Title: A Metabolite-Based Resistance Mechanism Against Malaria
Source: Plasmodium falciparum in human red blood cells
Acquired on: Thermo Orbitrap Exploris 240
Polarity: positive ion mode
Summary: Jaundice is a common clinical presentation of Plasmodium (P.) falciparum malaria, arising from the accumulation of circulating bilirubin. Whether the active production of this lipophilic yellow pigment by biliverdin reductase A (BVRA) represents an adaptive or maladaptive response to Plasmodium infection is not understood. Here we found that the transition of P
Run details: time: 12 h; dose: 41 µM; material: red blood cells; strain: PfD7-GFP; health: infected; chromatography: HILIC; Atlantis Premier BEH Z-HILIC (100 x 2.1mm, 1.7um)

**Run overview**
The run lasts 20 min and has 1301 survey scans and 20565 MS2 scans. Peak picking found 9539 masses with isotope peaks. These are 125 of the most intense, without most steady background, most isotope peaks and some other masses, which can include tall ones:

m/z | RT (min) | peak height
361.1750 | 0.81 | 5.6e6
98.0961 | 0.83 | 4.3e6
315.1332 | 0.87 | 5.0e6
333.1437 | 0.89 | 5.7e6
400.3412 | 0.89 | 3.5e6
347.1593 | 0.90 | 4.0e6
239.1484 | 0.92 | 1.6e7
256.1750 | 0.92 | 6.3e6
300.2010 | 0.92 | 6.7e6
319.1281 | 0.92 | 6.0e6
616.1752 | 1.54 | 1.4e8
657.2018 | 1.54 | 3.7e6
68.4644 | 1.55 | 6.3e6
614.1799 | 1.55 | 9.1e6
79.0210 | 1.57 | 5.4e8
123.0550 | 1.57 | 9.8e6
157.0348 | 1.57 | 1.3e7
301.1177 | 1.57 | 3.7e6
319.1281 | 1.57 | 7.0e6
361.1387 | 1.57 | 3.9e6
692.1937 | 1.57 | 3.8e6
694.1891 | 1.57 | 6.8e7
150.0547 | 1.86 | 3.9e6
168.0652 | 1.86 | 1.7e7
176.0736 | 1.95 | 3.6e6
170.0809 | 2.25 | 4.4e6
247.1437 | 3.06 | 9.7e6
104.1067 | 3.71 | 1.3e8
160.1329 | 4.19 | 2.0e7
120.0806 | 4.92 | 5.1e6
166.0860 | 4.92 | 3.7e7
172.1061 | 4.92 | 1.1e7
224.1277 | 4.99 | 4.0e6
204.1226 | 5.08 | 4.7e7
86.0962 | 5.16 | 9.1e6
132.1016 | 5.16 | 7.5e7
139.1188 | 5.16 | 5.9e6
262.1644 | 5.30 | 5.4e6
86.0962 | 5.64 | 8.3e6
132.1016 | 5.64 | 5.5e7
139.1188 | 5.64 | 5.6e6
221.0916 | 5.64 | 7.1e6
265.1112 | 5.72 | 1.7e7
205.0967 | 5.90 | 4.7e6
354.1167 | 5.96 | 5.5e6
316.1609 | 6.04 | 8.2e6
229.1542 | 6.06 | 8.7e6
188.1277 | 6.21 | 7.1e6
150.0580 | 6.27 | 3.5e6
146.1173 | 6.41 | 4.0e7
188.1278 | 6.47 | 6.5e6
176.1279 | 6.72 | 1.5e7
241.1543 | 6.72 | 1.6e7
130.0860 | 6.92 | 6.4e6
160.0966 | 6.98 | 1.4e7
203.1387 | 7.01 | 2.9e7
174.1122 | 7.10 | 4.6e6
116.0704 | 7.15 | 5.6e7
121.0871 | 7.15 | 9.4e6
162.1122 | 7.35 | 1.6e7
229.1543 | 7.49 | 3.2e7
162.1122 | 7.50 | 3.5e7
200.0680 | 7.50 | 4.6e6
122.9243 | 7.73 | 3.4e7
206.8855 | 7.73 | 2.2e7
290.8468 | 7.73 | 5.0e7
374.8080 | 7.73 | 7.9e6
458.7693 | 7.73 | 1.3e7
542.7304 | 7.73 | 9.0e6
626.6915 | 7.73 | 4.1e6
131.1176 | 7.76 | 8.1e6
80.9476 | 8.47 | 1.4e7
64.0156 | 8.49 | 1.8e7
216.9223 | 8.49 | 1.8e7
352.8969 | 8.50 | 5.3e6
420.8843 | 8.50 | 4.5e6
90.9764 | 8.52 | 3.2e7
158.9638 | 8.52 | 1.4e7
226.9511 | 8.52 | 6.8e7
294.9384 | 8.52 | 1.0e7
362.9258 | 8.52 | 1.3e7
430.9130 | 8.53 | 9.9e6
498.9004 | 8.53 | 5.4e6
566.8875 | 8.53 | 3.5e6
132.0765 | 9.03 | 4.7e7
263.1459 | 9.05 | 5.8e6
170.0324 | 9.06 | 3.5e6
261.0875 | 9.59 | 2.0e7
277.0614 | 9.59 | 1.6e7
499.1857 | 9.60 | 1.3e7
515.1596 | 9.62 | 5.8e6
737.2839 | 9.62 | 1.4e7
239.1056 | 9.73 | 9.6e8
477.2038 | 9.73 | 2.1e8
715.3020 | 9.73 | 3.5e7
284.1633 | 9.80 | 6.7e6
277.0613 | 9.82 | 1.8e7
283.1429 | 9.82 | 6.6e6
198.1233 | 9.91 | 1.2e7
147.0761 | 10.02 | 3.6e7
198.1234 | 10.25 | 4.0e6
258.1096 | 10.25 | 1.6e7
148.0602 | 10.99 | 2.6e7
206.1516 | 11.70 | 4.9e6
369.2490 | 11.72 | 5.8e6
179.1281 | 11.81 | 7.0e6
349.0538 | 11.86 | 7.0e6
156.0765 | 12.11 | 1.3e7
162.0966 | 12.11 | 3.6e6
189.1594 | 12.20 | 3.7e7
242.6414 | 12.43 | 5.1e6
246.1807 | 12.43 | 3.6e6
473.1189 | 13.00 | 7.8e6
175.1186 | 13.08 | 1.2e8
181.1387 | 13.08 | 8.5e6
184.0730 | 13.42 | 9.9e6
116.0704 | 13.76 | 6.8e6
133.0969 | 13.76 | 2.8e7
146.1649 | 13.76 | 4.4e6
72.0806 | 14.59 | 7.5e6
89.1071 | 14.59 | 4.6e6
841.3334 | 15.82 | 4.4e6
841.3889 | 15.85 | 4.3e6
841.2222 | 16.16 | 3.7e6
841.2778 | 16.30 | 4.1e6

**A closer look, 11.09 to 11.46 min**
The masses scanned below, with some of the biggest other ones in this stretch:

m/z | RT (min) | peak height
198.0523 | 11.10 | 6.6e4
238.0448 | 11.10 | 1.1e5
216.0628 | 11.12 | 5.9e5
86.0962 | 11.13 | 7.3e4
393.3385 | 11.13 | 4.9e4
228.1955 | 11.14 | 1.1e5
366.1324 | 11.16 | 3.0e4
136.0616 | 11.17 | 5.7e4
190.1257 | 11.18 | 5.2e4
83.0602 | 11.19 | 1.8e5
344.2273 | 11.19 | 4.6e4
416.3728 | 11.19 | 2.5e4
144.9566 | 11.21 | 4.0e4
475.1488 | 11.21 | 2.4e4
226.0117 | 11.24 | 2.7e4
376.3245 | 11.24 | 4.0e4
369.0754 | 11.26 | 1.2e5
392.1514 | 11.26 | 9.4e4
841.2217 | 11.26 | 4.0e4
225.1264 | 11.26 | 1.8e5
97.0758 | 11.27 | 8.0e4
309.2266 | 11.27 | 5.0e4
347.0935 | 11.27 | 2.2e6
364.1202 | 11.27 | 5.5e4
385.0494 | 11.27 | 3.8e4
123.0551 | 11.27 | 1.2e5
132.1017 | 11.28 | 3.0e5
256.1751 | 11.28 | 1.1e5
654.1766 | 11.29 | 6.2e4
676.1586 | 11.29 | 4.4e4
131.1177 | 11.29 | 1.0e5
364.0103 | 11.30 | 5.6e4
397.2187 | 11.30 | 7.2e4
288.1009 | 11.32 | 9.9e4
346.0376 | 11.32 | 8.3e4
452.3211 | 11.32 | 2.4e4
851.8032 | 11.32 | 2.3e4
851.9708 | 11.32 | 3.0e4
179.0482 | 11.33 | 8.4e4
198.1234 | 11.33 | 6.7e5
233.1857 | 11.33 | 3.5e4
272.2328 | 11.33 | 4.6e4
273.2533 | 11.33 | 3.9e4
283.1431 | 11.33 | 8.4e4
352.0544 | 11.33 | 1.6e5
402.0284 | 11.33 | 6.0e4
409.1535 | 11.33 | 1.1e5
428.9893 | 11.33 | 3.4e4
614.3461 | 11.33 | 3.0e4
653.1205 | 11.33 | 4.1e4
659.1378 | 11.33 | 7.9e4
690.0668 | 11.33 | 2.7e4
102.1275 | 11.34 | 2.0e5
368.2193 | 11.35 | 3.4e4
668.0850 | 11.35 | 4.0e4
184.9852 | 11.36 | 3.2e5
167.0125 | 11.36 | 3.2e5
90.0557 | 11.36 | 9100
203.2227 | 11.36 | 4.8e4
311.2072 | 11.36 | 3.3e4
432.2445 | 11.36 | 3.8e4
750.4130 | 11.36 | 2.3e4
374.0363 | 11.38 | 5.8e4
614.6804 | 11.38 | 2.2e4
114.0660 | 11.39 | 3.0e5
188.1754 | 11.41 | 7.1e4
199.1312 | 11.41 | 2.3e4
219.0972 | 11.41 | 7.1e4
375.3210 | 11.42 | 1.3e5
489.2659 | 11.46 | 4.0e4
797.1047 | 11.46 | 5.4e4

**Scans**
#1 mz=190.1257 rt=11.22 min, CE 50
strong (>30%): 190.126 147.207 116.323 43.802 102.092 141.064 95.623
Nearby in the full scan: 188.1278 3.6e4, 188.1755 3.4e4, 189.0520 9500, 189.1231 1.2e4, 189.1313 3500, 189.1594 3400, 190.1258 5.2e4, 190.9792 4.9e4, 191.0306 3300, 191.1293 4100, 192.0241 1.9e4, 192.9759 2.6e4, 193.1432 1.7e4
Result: Tentative composition C9H20NOS+. This scan alone may not settle the call. Some main peaks are unassigned, so the spectrum may be mixed.

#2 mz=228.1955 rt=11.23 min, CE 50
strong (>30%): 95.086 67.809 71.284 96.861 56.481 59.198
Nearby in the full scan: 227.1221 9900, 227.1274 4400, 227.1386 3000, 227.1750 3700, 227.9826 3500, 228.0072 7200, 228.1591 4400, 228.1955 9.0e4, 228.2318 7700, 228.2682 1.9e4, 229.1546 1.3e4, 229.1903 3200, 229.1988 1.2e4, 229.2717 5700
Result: The ion is C13H26NO2+. This scan alone may not settle the call. Some main peaks are unassigned, so the spectrum may be mixed.

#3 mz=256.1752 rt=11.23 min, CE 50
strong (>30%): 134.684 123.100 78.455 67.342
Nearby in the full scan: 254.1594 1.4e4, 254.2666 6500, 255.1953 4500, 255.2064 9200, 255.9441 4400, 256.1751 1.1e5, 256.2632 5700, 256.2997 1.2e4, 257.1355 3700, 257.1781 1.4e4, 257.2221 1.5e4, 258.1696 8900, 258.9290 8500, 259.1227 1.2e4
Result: The ion is C10H26NO6+. Another ion of the same compound would help confirm this. Some main peaks are unassigned, so the spectrum may be mixed.

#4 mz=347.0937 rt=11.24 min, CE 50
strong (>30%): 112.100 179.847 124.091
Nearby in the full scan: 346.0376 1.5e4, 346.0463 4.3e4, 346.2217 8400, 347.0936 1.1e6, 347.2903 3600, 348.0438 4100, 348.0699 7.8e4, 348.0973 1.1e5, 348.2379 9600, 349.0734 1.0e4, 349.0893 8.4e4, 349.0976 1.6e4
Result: The ion is C10H23N2O7S2+. This scan alone may not settle the call. Some main peaks are unassigned, so the spectrum may be mixed.

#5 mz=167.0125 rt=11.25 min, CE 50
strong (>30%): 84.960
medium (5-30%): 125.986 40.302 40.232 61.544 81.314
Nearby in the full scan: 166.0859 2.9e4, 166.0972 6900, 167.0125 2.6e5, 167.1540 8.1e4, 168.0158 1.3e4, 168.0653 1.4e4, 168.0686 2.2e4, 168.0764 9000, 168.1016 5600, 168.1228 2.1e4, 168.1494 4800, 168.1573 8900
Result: Probably not a sample metabolite as such: calcium adduct ion, CaC5H7N2O2+. This scan alone may not settle the call. Confidence 0.87.

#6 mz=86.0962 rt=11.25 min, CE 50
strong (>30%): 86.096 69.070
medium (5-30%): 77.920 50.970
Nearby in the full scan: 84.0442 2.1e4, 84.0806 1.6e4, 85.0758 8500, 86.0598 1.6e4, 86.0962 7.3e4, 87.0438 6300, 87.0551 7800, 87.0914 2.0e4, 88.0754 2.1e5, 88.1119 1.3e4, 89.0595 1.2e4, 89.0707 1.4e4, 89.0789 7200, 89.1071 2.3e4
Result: The ion is C5H12N+. May be an in-source fragment.

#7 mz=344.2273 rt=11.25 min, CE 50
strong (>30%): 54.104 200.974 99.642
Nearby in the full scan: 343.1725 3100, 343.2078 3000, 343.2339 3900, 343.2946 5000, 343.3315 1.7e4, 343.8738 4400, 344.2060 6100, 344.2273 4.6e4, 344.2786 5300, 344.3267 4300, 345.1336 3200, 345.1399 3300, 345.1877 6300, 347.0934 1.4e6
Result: Tentative composition C14H34NO8+. This scan alone may not settle the call. Some main peaks are unassigned, so the spectrum may be mixed.

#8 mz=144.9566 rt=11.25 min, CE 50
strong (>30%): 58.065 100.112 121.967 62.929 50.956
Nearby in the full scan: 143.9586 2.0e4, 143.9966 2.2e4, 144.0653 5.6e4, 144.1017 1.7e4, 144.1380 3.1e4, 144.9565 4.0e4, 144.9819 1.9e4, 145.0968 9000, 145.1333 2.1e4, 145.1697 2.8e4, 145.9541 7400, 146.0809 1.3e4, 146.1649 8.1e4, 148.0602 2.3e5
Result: Reads as inorganic or metal-containing ion. Confidence 0.80. The spectrum may be mixed.

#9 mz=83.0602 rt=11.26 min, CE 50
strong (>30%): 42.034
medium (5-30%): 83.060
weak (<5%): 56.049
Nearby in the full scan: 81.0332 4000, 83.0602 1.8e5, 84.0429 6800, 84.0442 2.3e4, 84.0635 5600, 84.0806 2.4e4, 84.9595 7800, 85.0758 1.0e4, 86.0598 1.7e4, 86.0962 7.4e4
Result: The ion is C4H7N2+. Confidence 0.99.
Peak assignments:
  m/z 42.034 C2H4N+
  m/z 83.060 C4H7N2+ (precursor)

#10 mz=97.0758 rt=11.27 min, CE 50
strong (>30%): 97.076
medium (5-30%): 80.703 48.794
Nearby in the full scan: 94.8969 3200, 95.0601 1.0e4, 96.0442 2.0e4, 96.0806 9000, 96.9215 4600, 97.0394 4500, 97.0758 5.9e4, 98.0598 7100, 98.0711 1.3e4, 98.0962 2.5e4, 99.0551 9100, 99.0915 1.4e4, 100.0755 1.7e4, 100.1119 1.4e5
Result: The ion is C5H9N2+. This scan alone may not settle the call.

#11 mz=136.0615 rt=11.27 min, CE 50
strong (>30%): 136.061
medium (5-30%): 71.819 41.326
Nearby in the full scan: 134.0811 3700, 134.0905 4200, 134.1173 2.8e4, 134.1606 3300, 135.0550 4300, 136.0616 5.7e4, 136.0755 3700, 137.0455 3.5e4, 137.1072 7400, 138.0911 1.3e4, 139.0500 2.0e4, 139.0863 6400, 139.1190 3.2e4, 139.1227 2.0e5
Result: The ion is C5H6N5+. This scan alone may not settle the call.

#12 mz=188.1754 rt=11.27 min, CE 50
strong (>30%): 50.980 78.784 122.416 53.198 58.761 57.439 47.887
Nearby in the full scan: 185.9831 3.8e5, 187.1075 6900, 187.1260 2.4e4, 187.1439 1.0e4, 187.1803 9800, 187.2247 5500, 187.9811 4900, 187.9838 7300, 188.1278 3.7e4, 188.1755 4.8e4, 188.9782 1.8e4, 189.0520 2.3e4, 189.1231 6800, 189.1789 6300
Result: The ion is C9H22N3O+. This scan alone may not settle the call. Some main peaks are unassigned, so the spectrum may be mixed. The spectrum may be mixed.

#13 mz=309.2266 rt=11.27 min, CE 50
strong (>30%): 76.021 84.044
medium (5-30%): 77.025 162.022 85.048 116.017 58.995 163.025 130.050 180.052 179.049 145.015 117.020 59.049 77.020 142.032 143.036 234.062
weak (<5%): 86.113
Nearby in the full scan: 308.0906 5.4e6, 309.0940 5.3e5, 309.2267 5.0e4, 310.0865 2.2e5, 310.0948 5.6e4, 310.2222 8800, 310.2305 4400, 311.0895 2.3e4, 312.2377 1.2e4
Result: Tentative composition C15H33O6+. This scan alone may not settle the call. Some main peaks are unassigned, so the spectrum may be mixed. The spectrum may be mixed.

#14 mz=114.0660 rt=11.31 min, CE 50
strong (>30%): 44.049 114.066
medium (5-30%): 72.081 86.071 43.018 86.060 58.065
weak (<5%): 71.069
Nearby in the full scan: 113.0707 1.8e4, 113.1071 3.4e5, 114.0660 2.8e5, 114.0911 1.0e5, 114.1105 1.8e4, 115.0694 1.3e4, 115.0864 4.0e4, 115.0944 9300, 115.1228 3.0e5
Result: [M+H]+ of C4H7N3O, probably Creatinine, CN1CC(=O)NC1=N. Confidence 0.87. Likely class: Carboxylic acids and derivatives.
Peak assignments:
  m/z 43.018 C2H3O+
  m/z 44.049 C2H6N+
  m/z 58.065 C3H8N+
  m/z 86.071 C3H8N3+
  m/z 114.066 C4H8N3O+ (precursor)
Ranked candidates for C4H7N3O [M+H]+:
  Creatinine, CN1CC(=O)NC1=N 0.87
  something else 0.13

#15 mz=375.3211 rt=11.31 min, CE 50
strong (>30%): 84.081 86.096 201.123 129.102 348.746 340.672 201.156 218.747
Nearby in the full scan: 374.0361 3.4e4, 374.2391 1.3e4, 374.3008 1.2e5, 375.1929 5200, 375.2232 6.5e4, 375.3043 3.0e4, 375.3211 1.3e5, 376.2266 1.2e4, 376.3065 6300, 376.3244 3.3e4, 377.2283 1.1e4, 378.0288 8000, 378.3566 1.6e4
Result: The ion is C20H43N2O4+. This scan alone may not settle the call. Confidence 0.91.
Peak assignments:
  m/z 84.081 C5H10N+
  m/z 86.096 C5H12N+
  m/z 129.102 C6H13N2O+
  m/z 201.123 C9H17N2O3+
Ranked candidates for C20H39NO4 [M+NH4]+:
  3-hydroxytetradecanoyl leucine, CCCCCCCCCCCC(O)CC(=O)NC(CC(C)C)C(=O)O 0.08
  pentyl 3-methyl-2-[methyl(octoxycarbonyl)amino]butanoate, CCCCCCCCOC(=O)N(C)C(C(=O)OCCCCC)C(C)C 0.04
  something else 0.88

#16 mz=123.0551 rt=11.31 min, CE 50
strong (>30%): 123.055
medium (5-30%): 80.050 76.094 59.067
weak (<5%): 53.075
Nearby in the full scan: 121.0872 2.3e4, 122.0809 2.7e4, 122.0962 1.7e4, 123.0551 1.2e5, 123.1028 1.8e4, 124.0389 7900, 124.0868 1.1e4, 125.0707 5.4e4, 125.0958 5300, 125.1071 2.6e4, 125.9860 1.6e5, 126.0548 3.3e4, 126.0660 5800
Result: Likely formula C6H6N2O ([M+H]+, ion C6H7N2O+).

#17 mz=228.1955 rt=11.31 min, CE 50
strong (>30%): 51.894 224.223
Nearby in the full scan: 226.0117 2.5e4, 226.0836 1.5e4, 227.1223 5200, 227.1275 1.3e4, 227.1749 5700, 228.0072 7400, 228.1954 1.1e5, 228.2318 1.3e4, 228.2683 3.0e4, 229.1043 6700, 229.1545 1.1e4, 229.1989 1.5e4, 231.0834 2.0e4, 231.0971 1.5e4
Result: The ion is C13H26NO2+. This scan alone may not settle the call.

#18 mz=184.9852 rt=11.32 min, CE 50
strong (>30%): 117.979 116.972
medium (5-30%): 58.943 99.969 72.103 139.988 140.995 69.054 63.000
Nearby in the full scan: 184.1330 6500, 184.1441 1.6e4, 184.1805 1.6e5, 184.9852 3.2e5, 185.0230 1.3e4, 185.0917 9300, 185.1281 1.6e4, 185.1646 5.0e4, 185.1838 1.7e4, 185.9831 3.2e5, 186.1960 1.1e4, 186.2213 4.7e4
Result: Reads as inorganic or metal-containing ion. Confidence 0.80.

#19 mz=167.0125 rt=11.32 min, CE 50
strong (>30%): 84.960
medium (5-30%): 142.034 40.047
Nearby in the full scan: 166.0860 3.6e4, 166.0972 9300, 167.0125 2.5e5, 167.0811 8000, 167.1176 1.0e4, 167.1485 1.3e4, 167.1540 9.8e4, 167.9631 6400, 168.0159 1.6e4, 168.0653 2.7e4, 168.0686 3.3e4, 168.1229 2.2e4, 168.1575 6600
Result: Probably not a sample metabolite as such: calcium adduct ion, CaC5H7N2O2+. This scan alone may not settle the call. Confidence 0.87.

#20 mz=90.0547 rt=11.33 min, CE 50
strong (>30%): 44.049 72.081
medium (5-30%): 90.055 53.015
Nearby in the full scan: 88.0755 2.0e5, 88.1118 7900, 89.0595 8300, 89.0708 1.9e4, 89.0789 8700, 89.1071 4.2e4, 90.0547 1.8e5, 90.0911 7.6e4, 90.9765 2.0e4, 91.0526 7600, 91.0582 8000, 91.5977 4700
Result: Likely formula C3H7NO2 ([M+H]+, ion C3H8NO2+). Confidence 0.76.
Peak assignments:
  m/z 44.049 C2H6N+
  m/z 90.055 C3H8NO2+ (precursor)
Ranked candidates for C3H7NO2 [M+H]+:
  Alanine, CC(N)C(=O)O 0.18
  Sarcosine, CNCC(=O)O 0.04
  beta-Alanine, NCCC(=O)O 0.04
  something else 0.74

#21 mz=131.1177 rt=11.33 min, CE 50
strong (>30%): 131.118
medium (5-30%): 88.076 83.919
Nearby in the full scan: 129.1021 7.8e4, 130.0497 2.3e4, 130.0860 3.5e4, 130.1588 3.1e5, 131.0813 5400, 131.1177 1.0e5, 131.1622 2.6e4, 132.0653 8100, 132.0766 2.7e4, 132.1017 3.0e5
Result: The ion is C6H15N2O+. This scan alone may not settle the call. Confidence 0.97.
Peak assignments:
  m/z 88.076 C4H10NO+
  m/z 131.118 C6H15N2O+ (precursor)

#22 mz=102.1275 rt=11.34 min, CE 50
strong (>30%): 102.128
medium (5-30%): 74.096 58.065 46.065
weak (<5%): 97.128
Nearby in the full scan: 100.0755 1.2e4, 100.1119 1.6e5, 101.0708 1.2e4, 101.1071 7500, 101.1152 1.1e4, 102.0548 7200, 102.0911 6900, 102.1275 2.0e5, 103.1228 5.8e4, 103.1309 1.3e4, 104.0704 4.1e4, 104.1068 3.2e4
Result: [M+H]+ of C6H15N, probably Triethylamine, CCN(CC)CC. Confidence 0.71. Likely class: Organonitrogen compounds.
Peak assignments:
  m/z 46.065 C2H8N+
  m/z 58.065 C3H8N+
  m/z 74.096 C4H12N+
  m/z 102.128 C6H16N+ (precursor)
Ranked candidates for C6H15N [M+H]+:
  Triethylamine, CCN(CC)CC 0.71
  something else 0.29

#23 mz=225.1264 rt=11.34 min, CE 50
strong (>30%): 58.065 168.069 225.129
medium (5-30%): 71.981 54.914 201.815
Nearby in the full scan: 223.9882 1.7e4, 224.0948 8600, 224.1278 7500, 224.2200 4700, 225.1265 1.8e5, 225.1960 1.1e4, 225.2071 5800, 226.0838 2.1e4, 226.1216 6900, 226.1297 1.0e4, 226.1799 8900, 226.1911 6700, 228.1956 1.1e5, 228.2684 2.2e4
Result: Tentative composition C8H21N2O3S+. Confidence 0.52.
Peak assignments:
  m/z 58.065 C3H8N+
  m/z 168.069 C5H14NO3S+
  m/z 225.129 C8H21N2O3S+ (precursor)

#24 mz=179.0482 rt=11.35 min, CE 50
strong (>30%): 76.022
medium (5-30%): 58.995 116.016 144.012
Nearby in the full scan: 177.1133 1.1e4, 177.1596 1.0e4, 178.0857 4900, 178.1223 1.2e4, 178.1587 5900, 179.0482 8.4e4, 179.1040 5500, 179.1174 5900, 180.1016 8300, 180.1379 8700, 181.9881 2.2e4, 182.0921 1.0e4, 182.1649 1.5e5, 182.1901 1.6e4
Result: [M+H]+ of C5H10N2O3S: Cys-gly, NC(CS)C(=O)NCC(=O)O, or an isomer much like it. Confidence 0.90.
Peak assignments:
  m/z 58.995 C2H3S+
  m/z 76.022 C2H6NS+
  m/z 116.016 C4H6NOS+
  m/z 144.012 C5H6NO2S+

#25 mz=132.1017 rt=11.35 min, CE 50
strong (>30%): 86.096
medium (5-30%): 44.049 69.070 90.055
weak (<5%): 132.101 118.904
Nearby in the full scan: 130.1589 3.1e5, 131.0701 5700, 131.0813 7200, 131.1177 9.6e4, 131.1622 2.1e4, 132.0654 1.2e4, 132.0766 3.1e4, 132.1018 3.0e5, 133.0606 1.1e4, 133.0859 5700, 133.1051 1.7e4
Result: [M+H]+ of C6H13NO2; probably Leucine, CC(C)CC(N)C(=O)O or a near isomer. Confidence 0.82.
Peak assignments:
  m/z 44.049 C2H6N+
  m/z 69.070 C5H9+
  m/z 86.096 C5H12N+
  m/z 90.055 C3H8NO2+
  m/z 132.101 C6H14NO2+ (precursor)

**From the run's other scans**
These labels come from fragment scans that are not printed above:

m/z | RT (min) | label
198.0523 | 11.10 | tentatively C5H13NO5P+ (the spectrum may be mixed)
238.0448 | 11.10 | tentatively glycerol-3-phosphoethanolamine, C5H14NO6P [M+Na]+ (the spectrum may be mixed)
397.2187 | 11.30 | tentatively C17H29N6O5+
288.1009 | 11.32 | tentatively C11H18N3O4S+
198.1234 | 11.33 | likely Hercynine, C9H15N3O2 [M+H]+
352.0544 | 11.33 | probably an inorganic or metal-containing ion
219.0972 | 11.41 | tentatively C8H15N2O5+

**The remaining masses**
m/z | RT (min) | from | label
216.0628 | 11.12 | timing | probably [M+H]+ of the molecule that gives 238.0448 (tentatively glycerol-3-phosphoethanolamine)
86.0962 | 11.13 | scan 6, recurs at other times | probably C5H12N+ (perhaps background, or a peak's tail)
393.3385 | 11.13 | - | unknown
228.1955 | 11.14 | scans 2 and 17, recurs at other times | probably C13H26NO2+ (the spectrum may be mixed) (perhaps background, or a peak's tail)
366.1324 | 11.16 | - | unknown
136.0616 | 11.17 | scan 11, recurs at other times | probably C5H6N5+ (perhaps background, or a peak's tail)
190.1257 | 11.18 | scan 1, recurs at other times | tentatively C9H20NOS+ (the spectrum may be mixed) (perhaps background, or a peak's tail)
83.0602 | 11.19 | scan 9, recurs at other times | C4H7N2+ (perhaps background, or a peak's tail)
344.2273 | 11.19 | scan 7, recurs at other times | tentatively C14H34NO8+ (the spectrum may be mixed) (perhaps background, or a peak's tail)
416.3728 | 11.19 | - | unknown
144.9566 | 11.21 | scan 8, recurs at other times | probably an inorganic or metal-containing ion (perhaps background, or a peak's tail)
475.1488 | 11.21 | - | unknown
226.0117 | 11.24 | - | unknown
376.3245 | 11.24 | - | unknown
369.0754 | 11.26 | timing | probably [M+Na]+ of the molecule that gives 347.0935 (C10H22N2O7S2)
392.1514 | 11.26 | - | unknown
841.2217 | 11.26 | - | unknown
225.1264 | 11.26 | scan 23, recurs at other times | tentatively C8H21N2O3S+ (perhaps background, or a peak's tail)
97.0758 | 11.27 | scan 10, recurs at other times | probably C5H9N2+ (perhaps background, or a peak's tail)
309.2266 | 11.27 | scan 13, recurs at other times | tentatively C15H33O6+ (the spectrum may be mixed) (perhaps background, or a peak's tail)
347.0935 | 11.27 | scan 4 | probably C10H23N2O7S2+ (the spectrum may be mixed), which with 369.0754, 364.1202 and 385.0494 fits [M+H]+ of C10H22N2O7S2
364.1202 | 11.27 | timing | probably [M+NH4]+ of the molecule that gives 347.0935 (C10H22N2O7S2)
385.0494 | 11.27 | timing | probably [M+K]+ of the molecule that gives 347.0935 (C10H22N2O7S2)
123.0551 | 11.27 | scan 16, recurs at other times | probably C6H6N2O [M+H]+ (perhaps background, or a peak's tail)
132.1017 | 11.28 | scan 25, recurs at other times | likely Leucine or an isomer, C6H13NO2 [M+H]+ (perhaps background, or a peak's tail)
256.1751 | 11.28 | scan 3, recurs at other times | probably C10H26NO6+ (the spectrum may be mixed) (perhaps background, or a peak's tail)
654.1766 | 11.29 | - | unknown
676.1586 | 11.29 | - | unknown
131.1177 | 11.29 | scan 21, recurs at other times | probably C6H15N2O+ (perhaps background, or a peak's tail)
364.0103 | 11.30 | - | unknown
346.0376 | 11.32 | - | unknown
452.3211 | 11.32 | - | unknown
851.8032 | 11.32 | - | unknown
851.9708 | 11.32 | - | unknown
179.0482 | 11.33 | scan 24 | Cys-gly or an isomer, C5H10N2O3S [M+H]+
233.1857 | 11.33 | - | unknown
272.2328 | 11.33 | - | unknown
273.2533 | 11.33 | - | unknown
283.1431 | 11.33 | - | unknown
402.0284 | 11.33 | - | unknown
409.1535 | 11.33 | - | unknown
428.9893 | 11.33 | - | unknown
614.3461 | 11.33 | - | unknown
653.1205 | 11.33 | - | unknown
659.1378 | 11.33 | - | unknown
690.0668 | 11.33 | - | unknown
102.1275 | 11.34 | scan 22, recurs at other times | likely Triethylamine, C6H15N [M+H]+, usually a lab contaminant (perhaps background, or a peak's tail)
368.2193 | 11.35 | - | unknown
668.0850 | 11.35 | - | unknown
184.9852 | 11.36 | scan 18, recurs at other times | probably an inorganic or metal-containing ion (perhaps background, or a peak's tail)
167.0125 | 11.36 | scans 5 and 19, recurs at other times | probably a calcium adduct ion (perhaps background, or a peak's tail)
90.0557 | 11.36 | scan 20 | probably C3H7NO2 [M+H]+
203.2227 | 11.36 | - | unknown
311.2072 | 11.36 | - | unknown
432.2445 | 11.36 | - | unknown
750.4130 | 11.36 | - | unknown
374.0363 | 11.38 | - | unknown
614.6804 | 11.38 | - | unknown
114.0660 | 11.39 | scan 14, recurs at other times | likely Creatinine, C4H7N3O [M+H]+ (perhaps background, or a peak's tail)
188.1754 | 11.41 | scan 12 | probably C9H22N3O+ (the spectrum may be mixed)
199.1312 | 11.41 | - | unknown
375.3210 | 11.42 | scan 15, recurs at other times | probably C20H43N2O4+ (perhaps background, or a peak's tail)
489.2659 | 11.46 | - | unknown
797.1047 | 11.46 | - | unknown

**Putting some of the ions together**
- At 11.10 min, 2 masses probably come from one molecule, tentatively glycerol-3-phosphoethanolamine (C5H14NO6P): 238.0448 [M+Na]+ and 216.0628 [M+H]+.
- At 11.27 min, 4 masses probably come from one molecule, C10H22N2O7S2: 347.0935 [M+H]+, 369.0754 [M+Na]+, 364.1202 [M+NH4]+ and 385.0494 [M+K]+.